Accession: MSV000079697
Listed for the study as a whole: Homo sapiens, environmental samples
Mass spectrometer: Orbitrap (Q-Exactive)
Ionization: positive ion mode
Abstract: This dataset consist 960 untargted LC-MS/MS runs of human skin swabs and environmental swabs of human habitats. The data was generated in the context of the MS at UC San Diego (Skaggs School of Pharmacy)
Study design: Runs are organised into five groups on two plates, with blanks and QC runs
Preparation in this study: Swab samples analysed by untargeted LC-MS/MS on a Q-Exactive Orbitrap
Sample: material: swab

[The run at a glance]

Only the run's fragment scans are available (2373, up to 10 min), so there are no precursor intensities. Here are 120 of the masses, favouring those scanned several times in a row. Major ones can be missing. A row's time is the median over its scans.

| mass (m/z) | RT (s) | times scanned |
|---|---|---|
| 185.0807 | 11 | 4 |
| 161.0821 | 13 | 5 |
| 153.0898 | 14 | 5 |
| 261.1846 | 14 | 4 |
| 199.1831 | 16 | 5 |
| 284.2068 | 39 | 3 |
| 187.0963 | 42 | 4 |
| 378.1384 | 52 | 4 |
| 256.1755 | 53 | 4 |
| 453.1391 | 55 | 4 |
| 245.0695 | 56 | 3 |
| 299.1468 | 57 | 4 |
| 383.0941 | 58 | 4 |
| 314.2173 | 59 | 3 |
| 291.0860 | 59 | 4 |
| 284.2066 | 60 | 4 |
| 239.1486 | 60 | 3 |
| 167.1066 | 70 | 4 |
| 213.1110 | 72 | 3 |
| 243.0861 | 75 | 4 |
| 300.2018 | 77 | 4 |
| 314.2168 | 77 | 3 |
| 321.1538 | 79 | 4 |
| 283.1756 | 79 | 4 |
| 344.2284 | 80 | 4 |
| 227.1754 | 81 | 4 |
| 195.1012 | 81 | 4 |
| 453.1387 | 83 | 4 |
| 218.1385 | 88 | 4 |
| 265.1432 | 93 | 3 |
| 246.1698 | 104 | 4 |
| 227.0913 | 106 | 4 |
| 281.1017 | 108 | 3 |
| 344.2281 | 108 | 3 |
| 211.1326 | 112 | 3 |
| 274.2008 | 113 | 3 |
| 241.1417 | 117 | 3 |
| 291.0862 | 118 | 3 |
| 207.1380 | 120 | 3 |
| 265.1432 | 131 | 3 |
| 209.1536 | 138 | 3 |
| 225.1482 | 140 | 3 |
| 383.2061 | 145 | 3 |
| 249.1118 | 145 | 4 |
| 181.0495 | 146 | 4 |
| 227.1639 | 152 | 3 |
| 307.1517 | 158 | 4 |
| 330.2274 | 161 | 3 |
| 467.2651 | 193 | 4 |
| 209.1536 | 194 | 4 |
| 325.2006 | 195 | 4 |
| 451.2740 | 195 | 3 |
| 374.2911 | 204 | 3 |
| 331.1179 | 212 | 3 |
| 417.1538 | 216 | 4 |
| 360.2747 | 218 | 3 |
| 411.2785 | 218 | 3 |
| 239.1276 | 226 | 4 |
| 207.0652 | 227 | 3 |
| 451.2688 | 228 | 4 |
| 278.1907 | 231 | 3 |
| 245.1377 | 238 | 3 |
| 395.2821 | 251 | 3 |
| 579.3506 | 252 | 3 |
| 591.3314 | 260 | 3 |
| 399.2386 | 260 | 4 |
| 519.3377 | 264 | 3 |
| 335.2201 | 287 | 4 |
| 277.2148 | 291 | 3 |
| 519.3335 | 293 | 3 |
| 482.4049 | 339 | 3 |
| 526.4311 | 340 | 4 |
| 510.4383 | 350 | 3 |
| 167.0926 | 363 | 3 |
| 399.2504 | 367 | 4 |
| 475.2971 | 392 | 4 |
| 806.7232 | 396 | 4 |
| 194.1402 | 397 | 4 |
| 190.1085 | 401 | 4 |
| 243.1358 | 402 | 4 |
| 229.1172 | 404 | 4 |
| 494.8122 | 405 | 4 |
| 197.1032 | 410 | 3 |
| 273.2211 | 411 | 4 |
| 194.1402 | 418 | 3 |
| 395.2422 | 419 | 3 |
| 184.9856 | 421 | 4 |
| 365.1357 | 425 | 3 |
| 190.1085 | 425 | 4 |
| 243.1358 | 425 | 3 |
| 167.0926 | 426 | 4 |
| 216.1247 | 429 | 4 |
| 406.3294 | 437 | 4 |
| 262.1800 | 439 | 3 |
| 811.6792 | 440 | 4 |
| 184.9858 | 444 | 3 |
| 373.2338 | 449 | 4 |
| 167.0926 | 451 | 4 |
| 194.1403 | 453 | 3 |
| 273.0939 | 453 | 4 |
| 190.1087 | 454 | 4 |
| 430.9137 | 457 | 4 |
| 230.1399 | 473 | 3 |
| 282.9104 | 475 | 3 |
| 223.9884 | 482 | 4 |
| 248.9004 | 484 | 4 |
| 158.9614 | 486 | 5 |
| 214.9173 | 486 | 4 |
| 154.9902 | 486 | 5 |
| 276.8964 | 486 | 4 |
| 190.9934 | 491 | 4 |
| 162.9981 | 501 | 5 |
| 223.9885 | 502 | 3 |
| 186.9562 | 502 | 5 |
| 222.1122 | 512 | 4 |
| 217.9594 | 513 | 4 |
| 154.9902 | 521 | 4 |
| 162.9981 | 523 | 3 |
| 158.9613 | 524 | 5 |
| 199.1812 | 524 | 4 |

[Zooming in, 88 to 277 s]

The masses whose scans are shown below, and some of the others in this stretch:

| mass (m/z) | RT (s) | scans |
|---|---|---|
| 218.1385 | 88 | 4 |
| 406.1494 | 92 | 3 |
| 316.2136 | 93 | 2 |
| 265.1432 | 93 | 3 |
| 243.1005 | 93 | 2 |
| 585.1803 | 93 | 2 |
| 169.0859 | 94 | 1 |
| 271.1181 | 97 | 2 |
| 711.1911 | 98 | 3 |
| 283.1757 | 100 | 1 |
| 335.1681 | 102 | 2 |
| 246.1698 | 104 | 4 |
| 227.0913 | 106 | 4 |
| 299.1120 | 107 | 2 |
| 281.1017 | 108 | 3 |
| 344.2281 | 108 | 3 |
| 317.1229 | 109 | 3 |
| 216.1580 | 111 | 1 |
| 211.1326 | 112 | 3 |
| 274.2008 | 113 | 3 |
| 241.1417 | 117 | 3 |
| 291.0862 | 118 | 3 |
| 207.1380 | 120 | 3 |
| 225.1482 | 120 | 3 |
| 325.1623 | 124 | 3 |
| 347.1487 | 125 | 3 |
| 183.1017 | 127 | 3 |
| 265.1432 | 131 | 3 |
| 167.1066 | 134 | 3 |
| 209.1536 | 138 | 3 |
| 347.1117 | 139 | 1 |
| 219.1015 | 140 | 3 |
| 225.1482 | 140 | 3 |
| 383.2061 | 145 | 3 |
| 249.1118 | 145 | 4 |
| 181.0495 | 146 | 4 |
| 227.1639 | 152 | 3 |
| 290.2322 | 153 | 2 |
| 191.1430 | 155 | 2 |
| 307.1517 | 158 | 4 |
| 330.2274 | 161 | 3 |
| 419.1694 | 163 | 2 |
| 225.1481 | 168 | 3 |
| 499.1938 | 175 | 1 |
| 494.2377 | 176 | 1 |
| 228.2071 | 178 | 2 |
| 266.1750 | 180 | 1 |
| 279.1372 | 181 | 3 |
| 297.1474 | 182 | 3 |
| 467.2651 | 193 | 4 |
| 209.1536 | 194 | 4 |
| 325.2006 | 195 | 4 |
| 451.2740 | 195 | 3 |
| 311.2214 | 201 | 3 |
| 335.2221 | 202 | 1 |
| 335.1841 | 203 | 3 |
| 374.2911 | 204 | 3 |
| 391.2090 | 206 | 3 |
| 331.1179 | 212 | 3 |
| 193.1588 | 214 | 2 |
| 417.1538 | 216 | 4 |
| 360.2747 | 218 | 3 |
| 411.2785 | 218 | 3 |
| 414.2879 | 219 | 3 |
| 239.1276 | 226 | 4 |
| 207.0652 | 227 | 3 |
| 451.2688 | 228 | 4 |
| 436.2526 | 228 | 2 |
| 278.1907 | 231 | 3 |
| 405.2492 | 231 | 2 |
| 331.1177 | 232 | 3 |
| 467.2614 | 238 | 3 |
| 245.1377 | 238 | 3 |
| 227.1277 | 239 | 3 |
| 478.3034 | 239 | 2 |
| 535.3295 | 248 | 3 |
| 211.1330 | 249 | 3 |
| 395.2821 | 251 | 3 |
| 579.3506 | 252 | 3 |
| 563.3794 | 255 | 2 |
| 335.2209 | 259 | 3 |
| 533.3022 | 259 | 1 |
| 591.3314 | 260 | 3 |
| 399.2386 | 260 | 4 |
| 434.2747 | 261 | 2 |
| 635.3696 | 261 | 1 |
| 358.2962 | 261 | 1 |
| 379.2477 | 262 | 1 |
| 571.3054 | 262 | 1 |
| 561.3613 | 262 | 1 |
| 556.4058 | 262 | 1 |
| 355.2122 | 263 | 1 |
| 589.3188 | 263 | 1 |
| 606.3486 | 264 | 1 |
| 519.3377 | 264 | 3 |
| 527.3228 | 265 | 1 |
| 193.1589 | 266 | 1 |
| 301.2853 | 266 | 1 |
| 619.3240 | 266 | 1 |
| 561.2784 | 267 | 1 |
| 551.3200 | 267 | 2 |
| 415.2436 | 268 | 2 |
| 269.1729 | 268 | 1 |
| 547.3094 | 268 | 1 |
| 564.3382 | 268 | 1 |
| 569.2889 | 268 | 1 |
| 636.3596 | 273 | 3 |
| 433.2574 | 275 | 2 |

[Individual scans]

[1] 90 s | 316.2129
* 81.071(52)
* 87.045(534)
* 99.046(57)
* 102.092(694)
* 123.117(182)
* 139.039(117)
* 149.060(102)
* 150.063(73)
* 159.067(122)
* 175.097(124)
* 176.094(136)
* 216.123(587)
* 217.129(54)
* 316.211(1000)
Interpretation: C16H30NO5+; most likely C16H29NO5 as [M+H]+. No structure assigned. Confidence 0.96.
Peaks:
  316.211 C16H30NO5+ (precursor)
  216.123 C10H18NO4+
  175.097 C8H15O4+
  159.067 C10H9NO+•
  149.060 C9H9O2+
  139.039 C7H7O3+
  123.117 C9H15+
  102.092 C5H12NO+
  87.045 C4H7O2+
Candidates for C16H29NO5 [M+H]+, with the chance of each:
  0.49 COC(=O)CCC(=O)OCCN1C(C)(C)CC(O)CC1(C)C
  0.06 C=C(CC(=O)OC)OOCCN1C(C)(C)CC(O)CC1(C)C
  0.03 COC(=O)CCC(=O)OCCN1C(C)(C)CCC(O)C1(C)C
  0.42 something else

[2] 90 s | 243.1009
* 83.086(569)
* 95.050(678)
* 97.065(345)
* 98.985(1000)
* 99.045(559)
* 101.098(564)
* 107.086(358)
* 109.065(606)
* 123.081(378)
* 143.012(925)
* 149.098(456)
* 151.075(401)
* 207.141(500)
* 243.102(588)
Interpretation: By mass alone: 109.065 C7H9O+, 107.086 C8H11+, 99.045 C5H7O2+, 97.065 C6H9O+, 95.050 C6H7O+, 83.086 C6H11+.

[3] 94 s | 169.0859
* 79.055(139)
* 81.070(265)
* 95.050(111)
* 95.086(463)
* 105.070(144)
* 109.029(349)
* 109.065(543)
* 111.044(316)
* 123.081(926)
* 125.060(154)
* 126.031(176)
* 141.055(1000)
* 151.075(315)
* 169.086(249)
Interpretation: Composition C9H13O3+; not identified further. Confidence 1.00.
Peaks:
  169.086 C9H13O3+ (precursor)
  151.075 C9H11O2+ (loss of H2O)
  141.055 C7H9O3+ (loss of C2H4)
  126.031 C6H6O3+•
  125.060 C7H9O2+ (loss of C2H4O)
  111.044 C6H7O2+ (loss of C3H6O)
  109.065 C7H9O+ (loss of C2H4O2)
  109.029 C6H5O2+ (loss of C3H8O)
  105.070 C8H9+ (loss of CH2O2 + H2O)
  95.086 C7H11+ (loss of C2H2O3)
  95.050 C6H7O+ (loss of C3H6O2)
  81.070 C6H9+ (loss of C3H4O3)
  79.055 C6H7+ (loss of C3H6O3)

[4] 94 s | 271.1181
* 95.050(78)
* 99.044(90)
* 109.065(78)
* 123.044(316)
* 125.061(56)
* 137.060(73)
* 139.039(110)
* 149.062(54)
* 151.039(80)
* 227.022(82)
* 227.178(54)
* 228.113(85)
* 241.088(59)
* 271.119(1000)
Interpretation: Ion formula probably C13H19O6+. Possibly formed in the source.

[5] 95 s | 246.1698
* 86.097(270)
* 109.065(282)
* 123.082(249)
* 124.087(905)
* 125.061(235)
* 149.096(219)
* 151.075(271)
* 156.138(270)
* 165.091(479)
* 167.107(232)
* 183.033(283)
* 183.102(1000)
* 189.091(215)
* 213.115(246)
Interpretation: Ion formula probably C12H24NO4+.

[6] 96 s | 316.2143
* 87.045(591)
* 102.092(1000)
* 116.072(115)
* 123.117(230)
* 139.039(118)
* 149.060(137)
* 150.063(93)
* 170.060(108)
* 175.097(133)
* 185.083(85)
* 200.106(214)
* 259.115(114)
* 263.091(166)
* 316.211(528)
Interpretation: By mass alone: 123.117 C9H15+, 102.092 C5H12NO+, 87.045 C4H7O2+.

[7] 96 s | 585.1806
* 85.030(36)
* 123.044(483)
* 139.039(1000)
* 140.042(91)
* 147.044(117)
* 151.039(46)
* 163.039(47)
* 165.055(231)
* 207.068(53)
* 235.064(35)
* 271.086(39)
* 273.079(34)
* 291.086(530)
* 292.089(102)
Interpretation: Composition C26H33O15+; not identified further. Confidence 1.00. Class: Flavonoids.
Peaks:
  291.086 C15H15O6+
  165.055 C9H9O3+
  163.039 C9H7O3+
  151.039 C8H7O3+
  147.044 C9H7O2+
  139.039 C7H7O3+
  123.044 C7H7O2+

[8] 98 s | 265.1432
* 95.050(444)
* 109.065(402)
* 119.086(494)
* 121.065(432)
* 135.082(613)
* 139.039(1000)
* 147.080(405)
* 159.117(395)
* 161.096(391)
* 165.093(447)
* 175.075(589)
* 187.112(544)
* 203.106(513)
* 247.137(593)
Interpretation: Neutral losses: C6H10O4 to 119.086. By mass alone: 159.117 C12H15+, 139.039 C7H7O3+, 121.065 C8H9O+, 119.086 C9H11+, 109.065 C7H9O+, 95.050 C6H7O+.

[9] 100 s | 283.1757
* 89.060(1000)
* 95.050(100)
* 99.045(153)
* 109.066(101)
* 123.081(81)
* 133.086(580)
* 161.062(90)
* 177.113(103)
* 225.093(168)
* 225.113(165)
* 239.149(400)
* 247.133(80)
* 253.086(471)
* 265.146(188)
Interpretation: [M+H]+ of C12H26O7; best candidate, uncertain: Hexaethylene glycol, OCCOCCOCCOCCOCCOCCO. This scan alone may not settle the call. Confidence 0.64.
Peaks:
  239.149 C10H23O6+ (loss of C2H4O)
  177.113 C8H17O4+
  99.045 C5H7O2+
  95.050 C6H7O+
  89.060 C4H9O2+
Candidates for C12H26O7 [M+H]+, with the chance of each:
  0.64 Hexaethylene glycol, OCCOCCOCCOCCOCCOCCO
  0.36 something else

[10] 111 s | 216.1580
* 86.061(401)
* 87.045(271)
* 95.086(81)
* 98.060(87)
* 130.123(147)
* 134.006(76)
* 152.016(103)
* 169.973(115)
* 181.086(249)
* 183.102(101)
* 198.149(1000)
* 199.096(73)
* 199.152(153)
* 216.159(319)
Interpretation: Neutral losses: H2O to 198.149. By mass alone: 130.123 C7H16NO+, 98.060 C5H8NO+, 95.086 C7H11+, 87.045 C4H7O2+, 86.061 C4H8NO+.

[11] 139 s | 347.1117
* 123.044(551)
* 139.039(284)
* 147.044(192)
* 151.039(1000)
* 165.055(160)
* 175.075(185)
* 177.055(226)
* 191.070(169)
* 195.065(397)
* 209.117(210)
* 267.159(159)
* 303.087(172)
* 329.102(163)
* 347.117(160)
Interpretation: C18H19O7+; most likely C18H18O7 as [M+H]+. No structure assigned. Confidence 0.73.
Peaks:
  347.117 C18H19O7+ (precursor)
  329.102 C18H17O6+ (loss of H2O)
  303.087 C16H15O6+ (loss of C2H4O)
  195.065 C10H11O4+
  191.070 C11H11O3+
  177.055 C10H9O3+
  175.075 C11H11O2+
  165.055 C9H9O3+
  151.039 C8H7O3+
  147.044 C9H7O2+
  139.039 C7H7O3+
  123.044 C7H7O2+

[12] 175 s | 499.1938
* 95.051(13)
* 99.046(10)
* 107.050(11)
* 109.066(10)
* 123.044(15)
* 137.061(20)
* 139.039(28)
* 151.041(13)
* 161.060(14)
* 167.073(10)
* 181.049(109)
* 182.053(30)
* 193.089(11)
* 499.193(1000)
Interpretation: C25H32NaO9+; most likely C25H32O9 as [M+Na]+. No structure assigned. Another ion of the same compound would help confirm this. Confidence 0.92.
Peaks:
  499.193 C25H32NaO9+ (precursor)
  181.049 C9H9O4+
  161.060 C10H9O2+
  139.039 C7H7O3+
  123.044 C7H7O2+
  107.050 C7H7O+

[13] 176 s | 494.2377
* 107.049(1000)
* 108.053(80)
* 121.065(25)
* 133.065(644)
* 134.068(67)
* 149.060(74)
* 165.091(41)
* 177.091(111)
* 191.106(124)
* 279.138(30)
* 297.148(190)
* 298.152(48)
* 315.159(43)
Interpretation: Appears at about the same time as scan 12, and the two masses fit one molecule, C25H32O9, as [M+Na]+ there and [M+NH4]+ here. [M+NH4]+ of 1,7-bis(4-hydroxyphenyl)-5-[(2R,3R,4S,5S,6R)-3,4,5-trihydroxy-6-(hydroxymethyl)oxan-2-yl]oxyheptan-3-one (C25H32O9); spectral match. O=C(CCc1ccc(O)cc1)CC(CCc1ccc(O)cc1)OC1OC(CO)C(O)C(O)C1O Stereochemistry is not determined.
Peaks:
  315.159 C19H23O4+
  297.148 C19H21O3+
  191.106 C12H15O2+
  177.091 C11H13O2+
  165.091 C10H13O2+
  149.060 C9H9O2+
  133.065 C9H9O+
  121.065 C8H9O+
  107.049 C7H7O+

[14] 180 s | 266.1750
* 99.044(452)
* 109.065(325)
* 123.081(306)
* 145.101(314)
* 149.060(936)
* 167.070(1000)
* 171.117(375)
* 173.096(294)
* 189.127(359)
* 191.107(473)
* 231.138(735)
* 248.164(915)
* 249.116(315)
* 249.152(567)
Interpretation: Composition C15H24NO3+; not identified further. Confidence 1.00.
Peaks:
  248.164 C15H22NO2+ (loss of H2O)
  231.138 C15H19O2+ (loss of H2O + NH3)
  191.107 C12H15O2+ (loss of C3H9NO)
  189.127 C13H17O+ (loss of C2H7NO2)
  173.096 C12H13O+
  171.117 C13H15+
  167.070 C9H11O3+ (loss of C6H13N)
  149.060 C9H9O2+
  145.101 C11H13+
  109.065 C7H9O+
  99.044 C5H7O2+

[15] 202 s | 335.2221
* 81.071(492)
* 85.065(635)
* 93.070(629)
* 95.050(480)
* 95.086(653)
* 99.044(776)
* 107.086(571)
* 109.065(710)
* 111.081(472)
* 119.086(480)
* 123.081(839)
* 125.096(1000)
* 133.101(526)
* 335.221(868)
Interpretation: Composition C20H31O4+; not identified further. Confidence 1.00.
Peaks:
  335.221 C20H31O4+ (precursor)
  119.086 C9H11+
  111.081 C7H11O+
  109.065 C7H9O+
  107.086 C8H11+
  99.044 C5H7O2+
  95.086 C7H11+
  95.050 C6H7O+
  93.070 C7H9+
  85.065 C5H9O+

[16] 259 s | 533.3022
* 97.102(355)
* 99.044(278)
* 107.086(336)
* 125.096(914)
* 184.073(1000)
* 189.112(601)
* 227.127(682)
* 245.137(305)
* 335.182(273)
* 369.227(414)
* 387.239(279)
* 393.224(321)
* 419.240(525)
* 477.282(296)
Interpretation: By mass alone: 107.086 C8H11+, 99.044 C5H7O2+, 97.102 C7H13+.

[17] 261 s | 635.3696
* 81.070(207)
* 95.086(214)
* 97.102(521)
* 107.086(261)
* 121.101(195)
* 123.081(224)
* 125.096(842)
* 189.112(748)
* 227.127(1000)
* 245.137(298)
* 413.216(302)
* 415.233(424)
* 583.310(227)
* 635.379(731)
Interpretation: By mass alone: 107.086 C8H11+, 97.102 C7H13+, 95.086 C7H11+, 81.070 C6H9+.

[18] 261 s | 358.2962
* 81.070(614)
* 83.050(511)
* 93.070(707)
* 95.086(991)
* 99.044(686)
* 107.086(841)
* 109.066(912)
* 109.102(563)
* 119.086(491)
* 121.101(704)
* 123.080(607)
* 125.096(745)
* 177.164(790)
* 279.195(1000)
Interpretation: C20H40NO4+; most likely C20H36O4 as [M+NH4]+. No structure assigned. This scan alone may not settle the call. Confidence 0.71.
Peaks:
  177.164 C13H21+
  119.086 C9H11+
  109.102 C8H13+
  107.086 C8H11+
  99.044 C5H7O2+
  95.086 C7H11+
  93.070 C7H9+
  83.050 C5H7O+
  81.070 C6H9+

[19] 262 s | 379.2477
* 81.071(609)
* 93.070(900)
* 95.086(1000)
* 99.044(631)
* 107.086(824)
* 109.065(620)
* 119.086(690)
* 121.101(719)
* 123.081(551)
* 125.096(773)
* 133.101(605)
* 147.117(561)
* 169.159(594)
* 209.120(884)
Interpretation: C22H35O5+; most likely C22H34O5 as [M+H]+. No structure assigned. Confidence 0.82.
Peaks:
  169.159 C11H21O+
  147.117 C11H15+
  119.086 C9H11+
  109.065 C7H9O+
  107.086 C8H11+
  99.044 C5H7O2+
  95.086 C7H11+
  93.070 C7H9+
  81.071 C6H9+

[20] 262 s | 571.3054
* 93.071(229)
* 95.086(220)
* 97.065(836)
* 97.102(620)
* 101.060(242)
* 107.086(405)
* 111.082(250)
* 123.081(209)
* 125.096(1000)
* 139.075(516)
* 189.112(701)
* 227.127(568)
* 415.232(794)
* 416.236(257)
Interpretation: By mass alone: 107.086 C8H11+, 101.060 C5H9O2+, 97.102 C7H13+, 97.065 C6H9O+, 95.086 C7H11+.

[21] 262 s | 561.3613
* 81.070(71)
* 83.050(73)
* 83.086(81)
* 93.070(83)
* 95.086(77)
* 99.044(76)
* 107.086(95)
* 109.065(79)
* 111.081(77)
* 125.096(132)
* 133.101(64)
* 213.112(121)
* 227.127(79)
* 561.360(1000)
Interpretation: C27H54NaO10+; most likely C27H54O10 as [M+Na]+. No structure assigned. Another ion of the same compound would help confirm this. Confidence 0.74.
Peaks:
  561.360 C27H54NaO10+ (precursor)
  227.127 C12H19O4+
  213.112 C11H17O4+
  111.081 C7H11O+
  109.065 C7H9O+
  107.086 C8H11+
  99.044 C5H7O2+
  95.086 C7H11+
  93.070 C7H9+
  83.086 C6H11+
  83.050 C5H7O+
  81.070 C6H9+

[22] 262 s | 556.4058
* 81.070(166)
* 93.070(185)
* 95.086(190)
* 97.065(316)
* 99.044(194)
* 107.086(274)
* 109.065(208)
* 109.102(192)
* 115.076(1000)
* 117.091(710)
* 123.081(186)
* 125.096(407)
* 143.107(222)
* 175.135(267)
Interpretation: Elutes with scan 21, and the two masses fit one molecule, C27H54O10, as [M+Na]+ there and [M+NH4]+ here. That would make the ion C27H58NO10+.
Peaks:
  175.135 C12H17N+•
  143.107 C8H15O2+
  117.091 C6H13O2+
  115.076 C6H11O2+
  109.102 C8H13+
  109.065 C7H9O+
  107.086 C8H11+
  99.044 C5H7O2+
  97.065 C6H9O+
  95.086 C7H11+
  93.070 C7H9+
  81.070 C6H9+

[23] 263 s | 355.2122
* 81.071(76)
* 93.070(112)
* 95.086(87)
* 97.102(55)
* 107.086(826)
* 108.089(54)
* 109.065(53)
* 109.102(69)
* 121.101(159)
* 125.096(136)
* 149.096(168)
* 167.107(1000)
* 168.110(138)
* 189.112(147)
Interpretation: C19H31O6+; most likely C19H30O6 as [M+H]+. No structure assigned. Confidence 0.87.
Peaks:
  189.112 C9H17O4+
  167.107 C10H15O2+
  109.102 C8H13+
  109.065 C7H9O+
  107.086 C8H11+
  97.102 C7H13+
  95.086 C7H11+
  93.070 C7H9+
  81.071 C6H9+

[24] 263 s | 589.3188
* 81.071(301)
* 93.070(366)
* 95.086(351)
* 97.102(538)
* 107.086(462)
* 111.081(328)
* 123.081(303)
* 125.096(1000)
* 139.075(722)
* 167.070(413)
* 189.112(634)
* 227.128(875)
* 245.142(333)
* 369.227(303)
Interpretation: Ion formula probably C29H49O12+. Another ion of the same compound would help confirm this. Confidence 0.79.
Peaks:
  369.227 C20H33O6+
  227.128 C12H19O4+
  189.112 C9H17O4+
  167.070 C9H11O3+
  139.075 C8H11O2+
  111.081 C7H11O+
  107.086 C8H11+
  97.102 C7H13+
  95.086 C7H11+
  93.070 C7H9+
  81.071 C6H9+

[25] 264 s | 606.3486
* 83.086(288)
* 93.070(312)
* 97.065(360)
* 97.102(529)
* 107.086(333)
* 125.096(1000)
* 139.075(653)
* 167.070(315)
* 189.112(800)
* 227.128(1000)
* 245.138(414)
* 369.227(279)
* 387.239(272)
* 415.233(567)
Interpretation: Ion formula probably C29H52NO12+.
Peaks:
  415.233 C21H35O8+
  387.239 C20H35O7+
  369.227 C20H33O6+
  245.138 C12H21O5+
  227.128 C12H19O4+
  189.112 C9H17O4+
  167.070 C9H11O3+
  139.075 C8H11O2+
  107.086 C8H11+
  97.102 C7H13+
  97.065 C6H9O+
  93.070 C7H9+
  83.086 C6H11+

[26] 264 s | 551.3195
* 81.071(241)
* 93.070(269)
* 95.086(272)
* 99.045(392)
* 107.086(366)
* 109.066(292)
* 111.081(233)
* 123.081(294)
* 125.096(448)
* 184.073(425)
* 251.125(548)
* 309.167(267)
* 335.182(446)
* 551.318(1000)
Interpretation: Tentative formulas, best first: C28H48NaO9+, score 0.14. By mass alone: 111.081 C7H11O+, 107.086 C8H11+, 99.045 C5H7O2+, 95.086 C7H11+, 93.070 C7H9+, 81.071 C6H9+.

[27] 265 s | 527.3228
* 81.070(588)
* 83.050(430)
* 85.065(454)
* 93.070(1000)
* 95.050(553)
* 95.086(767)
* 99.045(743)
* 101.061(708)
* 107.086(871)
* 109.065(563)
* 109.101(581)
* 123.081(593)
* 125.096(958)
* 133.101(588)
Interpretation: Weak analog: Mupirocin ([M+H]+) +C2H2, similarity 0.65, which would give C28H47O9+. Tentative formulas, best first: C28H47O9+, score 0.18. By mass alone: 109.101 C8H13+, 109.065 C7H9O+, 107.086 C8H11+, 99.045 C5H7O2+, 95.086 C7H11+, 95.050 C6H7O+, 93.070 C7H9+, 85.065 C5H9O+, 83.050 C5H7O+, 81.070 C6H9+.

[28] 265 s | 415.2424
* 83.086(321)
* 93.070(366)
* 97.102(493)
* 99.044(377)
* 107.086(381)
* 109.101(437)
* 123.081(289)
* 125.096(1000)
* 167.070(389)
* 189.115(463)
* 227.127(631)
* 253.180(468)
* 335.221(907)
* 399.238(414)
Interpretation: By mass alone: 109.101 C8H13+, 107.086 C8H11+, 99.044 C5H7O2+, 97.102 C7H13+, 93.070 C7H9+, 83.086 C6H11+.

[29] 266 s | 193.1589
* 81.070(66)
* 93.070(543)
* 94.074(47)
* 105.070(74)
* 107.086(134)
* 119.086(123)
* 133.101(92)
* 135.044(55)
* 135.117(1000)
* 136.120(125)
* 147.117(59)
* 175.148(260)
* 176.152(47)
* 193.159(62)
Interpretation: C13H21O+; most likely C13H20O as [M+H]+. No structure assigned. Confidence 0.79.
Peaks:
  193.159 C13H21O+ (precursor)
  175.148 C13H19+ (loss of H2O)
  147.117 C11H15+ (loss of C2H6O)
  135.117 C10H15+ (loss of C3H6O)
  119.086 C9H11+ (loss of C4H10O)
  107.086 C8H11+ (loss of C5H10O)
  105.070 C8H9+ (loss of C5H12O)
  93.070 C7H9+
  81.070 C6H9+
Candidates for C13H20O [M+H]+, with the chance of each:
  0.10 Ionone, CC(=O)C=CC1C(C)=CCCC1(C)C
  0.05 1-(3-methyl-6-prop-1-en-2-ylcyclohex-2-en-1-yl)propan-2-one, C=C(C)C1CCC(C)=CC1CC(C)=O
  0.04 pseudoionone, CC(=O)C=CC=C(C)CCC=C(C)C
  0.81 something else

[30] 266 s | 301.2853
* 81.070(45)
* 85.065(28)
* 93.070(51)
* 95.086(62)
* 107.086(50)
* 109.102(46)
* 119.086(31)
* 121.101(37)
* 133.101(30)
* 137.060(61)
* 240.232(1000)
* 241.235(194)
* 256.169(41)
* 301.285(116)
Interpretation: Likely lauramidopropyl dimethylamine oxide, CCCCCCCCCCCC(=O)NCCC[N+](C)(C)[O-] or a close isomer (C17H36N2O2, [M+H]+). Confidence 0.72. Class: Fatty Acyls.
Peaks:
  301.285 C17H37N2O2+ (precursor)
  240.232 C15H30NO+ (loss of C2H7NO)
  109.102 C8H13+
  107.086 C8H11+
  95.086 C7H11+
  93.070 C7H9+
  81.070 C6H9+

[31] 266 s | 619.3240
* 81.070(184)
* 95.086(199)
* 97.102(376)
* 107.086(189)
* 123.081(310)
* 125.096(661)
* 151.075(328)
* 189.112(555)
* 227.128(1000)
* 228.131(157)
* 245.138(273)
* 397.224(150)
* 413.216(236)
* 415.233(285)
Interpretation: Ion formula probably C32H47N2O10+. The call may need more than this one scan. Confidence 0.60.
Peaks:
  415.233 C21H35O8+
  413.216 C21H33O8+
  397.224 C24H31NO4+•
  245.138 C12H21O5+
  227.128 C12H19O4+
  189.112 C9H17O4+
  151.075 C9H11O2+
  107.086 C8H11+
  97.102 C7H13+
  95.086 C7H11+
  81.070 C6H9+
Candidates for C16H23NO5 [2M+H]+, with the chance of each:
  0.27 COC(=O)C1(C(O)C2C=CCCC2)NC(=O)C2CCOC21C
  0.03 CN1C(=O)C(CCO)C2(C)OC(=O)C12C(O)C1C=CCCC1
  0.70 something else

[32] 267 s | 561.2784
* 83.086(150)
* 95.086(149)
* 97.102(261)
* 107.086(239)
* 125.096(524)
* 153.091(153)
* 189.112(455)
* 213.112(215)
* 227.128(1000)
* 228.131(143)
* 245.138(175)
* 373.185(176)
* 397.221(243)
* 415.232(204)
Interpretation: By mass alone: 107.086 C8H11+, 97.102 C7H13+, 95.086 C7H11+, 83.086 C6H11+.

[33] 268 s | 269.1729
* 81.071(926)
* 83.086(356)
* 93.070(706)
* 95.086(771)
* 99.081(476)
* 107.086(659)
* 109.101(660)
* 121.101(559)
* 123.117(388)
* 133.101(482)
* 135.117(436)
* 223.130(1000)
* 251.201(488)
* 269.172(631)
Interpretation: Tentative formulas, best first: C13H26NaO4+, score 0.10. Neutral losses: C2H6O to 223.130. By mass alone: 135.117 C10H15+, 99.081 C6H11O+.

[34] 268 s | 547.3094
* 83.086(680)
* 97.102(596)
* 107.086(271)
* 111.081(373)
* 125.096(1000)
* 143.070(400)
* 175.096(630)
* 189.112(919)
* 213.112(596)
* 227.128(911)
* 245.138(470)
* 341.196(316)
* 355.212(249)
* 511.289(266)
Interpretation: Ion formula probably C27H47O11+.
Peaks:
  511.289 C27H43O9+ (loss of 2 H2O)
  355.212 C19H31O6+
  341.196 C18H29O6+
  245.138 C12H21O5+
  227.128 C12H19O4+
  213.112 C11H17O4+
  189.112 C9H17O4+
  175.096 C8H15O4+
  143.070 C7H11O3+
  111.081 C7H11O+
  107.086 C8H11+
  97.102 C7H13+
  83.086 C6H11+

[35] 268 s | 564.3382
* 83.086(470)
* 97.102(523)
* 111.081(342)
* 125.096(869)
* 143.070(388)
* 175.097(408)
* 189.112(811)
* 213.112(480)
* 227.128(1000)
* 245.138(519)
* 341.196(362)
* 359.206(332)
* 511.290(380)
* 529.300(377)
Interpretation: Ion formula probably C27H50NO11+.
Peaks:
  529.300 C27H45O10+ (loss of H2O + NH3)
  511.290 C27H43O9+ (loss of 2 H2O + NH3)
  359.206 C18H31O7+
  341.196 C18H29O6+
  245.138 C12H21O5+
  227.128 C12H19O4+
  213.112 C11H17O4+
  189.112 C9H17O4+
  175.097 C8H15O4+
  143.070 C7H11O3+
  111.081 C7H11O+
  97.102 C7H13+
  83.086 C6H11+

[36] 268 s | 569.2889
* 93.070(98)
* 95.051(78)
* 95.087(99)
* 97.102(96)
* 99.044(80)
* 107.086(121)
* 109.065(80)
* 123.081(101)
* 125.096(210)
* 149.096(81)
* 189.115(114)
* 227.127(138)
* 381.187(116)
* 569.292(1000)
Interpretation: By mass alone: 109.065 C7H9O+, 107.086 C8H11+, 99.044 C5H7O2+, 97.102 C7H13+, 93.070 C7H9+.

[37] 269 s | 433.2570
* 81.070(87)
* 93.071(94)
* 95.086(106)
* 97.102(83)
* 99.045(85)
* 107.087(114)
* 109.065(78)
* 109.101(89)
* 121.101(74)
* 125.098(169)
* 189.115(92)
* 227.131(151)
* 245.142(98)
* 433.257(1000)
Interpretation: Ion formula probably C23H38NaO6+. Another ion of the same compound would help confirm this.

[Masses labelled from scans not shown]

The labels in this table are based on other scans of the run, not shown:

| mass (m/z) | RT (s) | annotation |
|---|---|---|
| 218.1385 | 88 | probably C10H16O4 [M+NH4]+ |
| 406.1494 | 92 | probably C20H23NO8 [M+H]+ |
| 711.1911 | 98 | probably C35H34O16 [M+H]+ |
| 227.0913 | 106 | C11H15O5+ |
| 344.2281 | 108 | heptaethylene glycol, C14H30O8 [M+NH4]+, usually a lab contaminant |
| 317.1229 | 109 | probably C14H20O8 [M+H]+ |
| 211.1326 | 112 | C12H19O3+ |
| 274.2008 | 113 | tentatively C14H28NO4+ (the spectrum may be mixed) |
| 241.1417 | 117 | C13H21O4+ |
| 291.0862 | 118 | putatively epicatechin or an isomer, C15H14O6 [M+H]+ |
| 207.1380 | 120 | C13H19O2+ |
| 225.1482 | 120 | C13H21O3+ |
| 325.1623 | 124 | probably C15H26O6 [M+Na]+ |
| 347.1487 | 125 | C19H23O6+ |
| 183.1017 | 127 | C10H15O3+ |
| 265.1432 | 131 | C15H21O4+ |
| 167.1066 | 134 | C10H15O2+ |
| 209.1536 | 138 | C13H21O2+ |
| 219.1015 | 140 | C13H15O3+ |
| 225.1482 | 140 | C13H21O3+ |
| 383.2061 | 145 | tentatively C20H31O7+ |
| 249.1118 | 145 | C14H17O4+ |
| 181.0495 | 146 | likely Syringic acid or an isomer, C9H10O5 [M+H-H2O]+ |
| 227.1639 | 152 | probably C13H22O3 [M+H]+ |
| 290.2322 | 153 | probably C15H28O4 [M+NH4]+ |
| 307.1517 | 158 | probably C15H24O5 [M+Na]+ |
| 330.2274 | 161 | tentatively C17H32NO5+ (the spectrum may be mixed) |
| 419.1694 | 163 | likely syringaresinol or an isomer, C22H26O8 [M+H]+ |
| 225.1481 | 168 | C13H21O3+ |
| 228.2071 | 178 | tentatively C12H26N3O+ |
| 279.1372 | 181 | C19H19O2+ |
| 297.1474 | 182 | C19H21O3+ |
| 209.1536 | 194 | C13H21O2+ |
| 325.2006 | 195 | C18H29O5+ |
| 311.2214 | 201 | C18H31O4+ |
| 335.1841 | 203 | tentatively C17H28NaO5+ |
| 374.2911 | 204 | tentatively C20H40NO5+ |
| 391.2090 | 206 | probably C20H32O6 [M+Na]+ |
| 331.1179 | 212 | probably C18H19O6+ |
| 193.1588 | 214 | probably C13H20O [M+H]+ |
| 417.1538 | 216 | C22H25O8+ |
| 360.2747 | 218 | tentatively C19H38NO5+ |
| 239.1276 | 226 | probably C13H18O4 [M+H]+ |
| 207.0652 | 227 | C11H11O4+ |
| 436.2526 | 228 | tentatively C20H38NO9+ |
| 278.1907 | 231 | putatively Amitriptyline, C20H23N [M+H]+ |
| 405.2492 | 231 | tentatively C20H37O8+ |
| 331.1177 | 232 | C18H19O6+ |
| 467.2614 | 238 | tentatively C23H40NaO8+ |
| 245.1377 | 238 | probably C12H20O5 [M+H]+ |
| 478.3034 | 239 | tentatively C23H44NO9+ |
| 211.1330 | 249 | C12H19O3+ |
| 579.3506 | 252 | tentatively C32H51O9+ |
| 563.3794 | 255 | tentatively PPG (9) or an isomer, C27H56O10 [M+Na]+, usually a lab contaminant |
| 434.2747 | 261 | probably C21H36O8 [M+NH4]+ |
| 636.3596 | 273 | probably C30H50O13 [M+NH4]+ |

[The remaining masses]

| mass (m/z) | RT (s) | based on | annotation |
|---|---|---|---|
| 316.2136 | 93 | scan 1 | probably C16H29NO5 [M+H]+ |
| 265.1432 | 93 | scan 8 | no label |
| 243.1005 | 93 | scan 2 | no label |
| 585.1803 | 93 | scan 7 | C26H33O15+ |
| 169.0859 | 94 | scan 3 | C9H13O3+ |
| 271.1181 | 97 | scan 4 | tentatively C13H19O6+ |
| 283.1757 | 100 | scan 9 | tentatively Hexaethylene glycol, C12H26O7 [M+H]+, usually a lab contaminant |
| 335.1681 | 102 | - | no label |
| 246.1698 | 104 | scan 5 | tentatively C12H24NO4+ |
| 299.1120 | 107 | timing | probably [M+H-H2O]+ of the molecule that gives 317.1229 (C14H20O8) |
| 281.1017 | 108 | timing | probably [M+H-2H2O]+ of the molecule that gives 317.1229 (C14H20O8) |
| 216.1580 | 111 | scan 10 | no label |
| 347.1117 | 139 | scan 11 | probably C18H18O7 [M+H]+ |
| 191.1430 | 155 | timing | probably [M+H-2H2O]+ of the molecule that gives 227.1639 (C13H22O3) |
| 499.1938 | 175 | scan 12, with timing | probably [M+Na]+ of the molecule that gives 494.2377 (C25H32O9) |
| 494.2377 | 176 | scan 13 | putatively 1,7-bis(4-hydroxyphenyl)-5-[(2R,3R,4S,5S,6R)-3,4,5-trihydroxy-6-(hydroxymethyl)oxan-2-yl]oxyheptan-3-one or an isomer, C25H32O9 [M+NH4]+ |
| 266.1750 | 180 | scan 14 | C15H24NO3+ |
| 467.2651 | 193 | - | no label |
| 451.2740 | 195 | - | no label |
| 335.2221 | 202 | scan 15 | C20H31O4+ |
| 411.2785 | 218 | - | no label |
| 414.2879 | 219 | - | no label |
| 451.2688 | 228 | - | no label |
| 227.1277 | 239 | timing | probably [M+H-H2O]+ of the molecule that gives 245.1377 (C12H20O5) |
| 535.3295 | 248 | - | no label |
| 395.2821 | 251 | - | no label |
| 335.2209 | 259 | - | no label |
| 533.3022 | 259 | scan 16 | no label |
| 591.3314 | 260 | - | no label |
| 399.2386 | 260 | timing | probably [M+H-H2O]+ of the molecule that gives 434.2747 (C21H36O8) |
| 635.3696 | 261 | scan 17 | no label |
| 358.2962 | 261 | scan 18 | probably C20H36O4 [M+NH4]+ |
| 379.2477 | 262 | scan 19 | probably C22H34O5 [M+H]+ |
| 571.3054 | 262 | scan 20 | no label |
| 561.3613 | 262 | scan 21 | probably C27H54O10 [M+Na]+ |
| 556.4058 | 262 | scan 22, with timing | probably [M+NH4]+ of the molecule that gives 561.3613 (C27H54O10) |
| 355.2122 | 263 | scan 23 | probably C19H30O6 [M+H]+ |
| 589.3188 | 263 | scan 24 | tentatively C29H49O12+ |
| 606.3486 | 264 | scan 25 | tentatively C29H52NO12+ |
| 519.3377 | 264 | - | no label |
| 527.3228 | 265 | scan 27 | no label |
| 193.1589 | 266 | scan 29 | probably C13H20O [M+H]+ |
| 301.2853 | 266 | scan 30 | likely lauramidopropyl dimethylamine oxide or an isomer, C17H36N2O2 [M+H]+, usually a lab contaminant |
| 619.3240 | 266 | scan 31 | tentatively C32H47N2O10+ |
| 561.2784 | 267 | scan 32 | no label |
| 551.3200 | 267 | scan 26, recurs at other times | no label (perhaps background, or a peak's tail) |
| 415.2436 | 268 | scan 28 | no label |
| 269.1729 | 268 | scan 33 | no label |
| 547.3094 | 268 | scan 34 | tentatively C27H47O11+ |
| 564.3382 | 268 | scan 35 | tentatively C27H50NO11+ |
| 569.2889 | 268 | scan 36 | no label |
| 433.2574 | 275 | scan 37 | tentatively C23H38NaO6+ |

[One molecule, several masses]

- At 109 s, 3 masses probably come from one molecule, C14H20O8: 317.1229 [M+H]+, 299.1120 [M+H-H2O]+ and 281.1017 [M+H-2H2O]+.
- At 152 s, 2 masses probably come from one molecule, C13H22O3: 227.1639 [M+H]+ and 191.1430 [M+H-2H2O]+.
- At 176 s, 2 masses probably come from one molecule, putatively 1,7-bis(4-hydroxyphenyl)-5-[(2R,3R,4S,5S,6R)-3,4,5-trihydroxy-6-(hydroxymethyl)oxan-2-yl]oxyheptan-3-one or an isomer (C25H32O9): 494.2377 [M+NH4]+ and 499.1938 [M+Na]+.
- At 238 s, 2 masses probably come from one molecule, C12H20O5: 245.1377 [M+H]+ and 227.1277 [M+H-H2O]+.
- At 261 s, 2 masses probably come from one molecule, C21H36O8: 434.2747 [M+NH4]+ and 399.2386 [M+H-H2O]+.
- At 262 s, 2 masses probably come from one molecule, C27H54O10: 561.3613 [M+Na]+ and 556.4058 [M+NH4]+.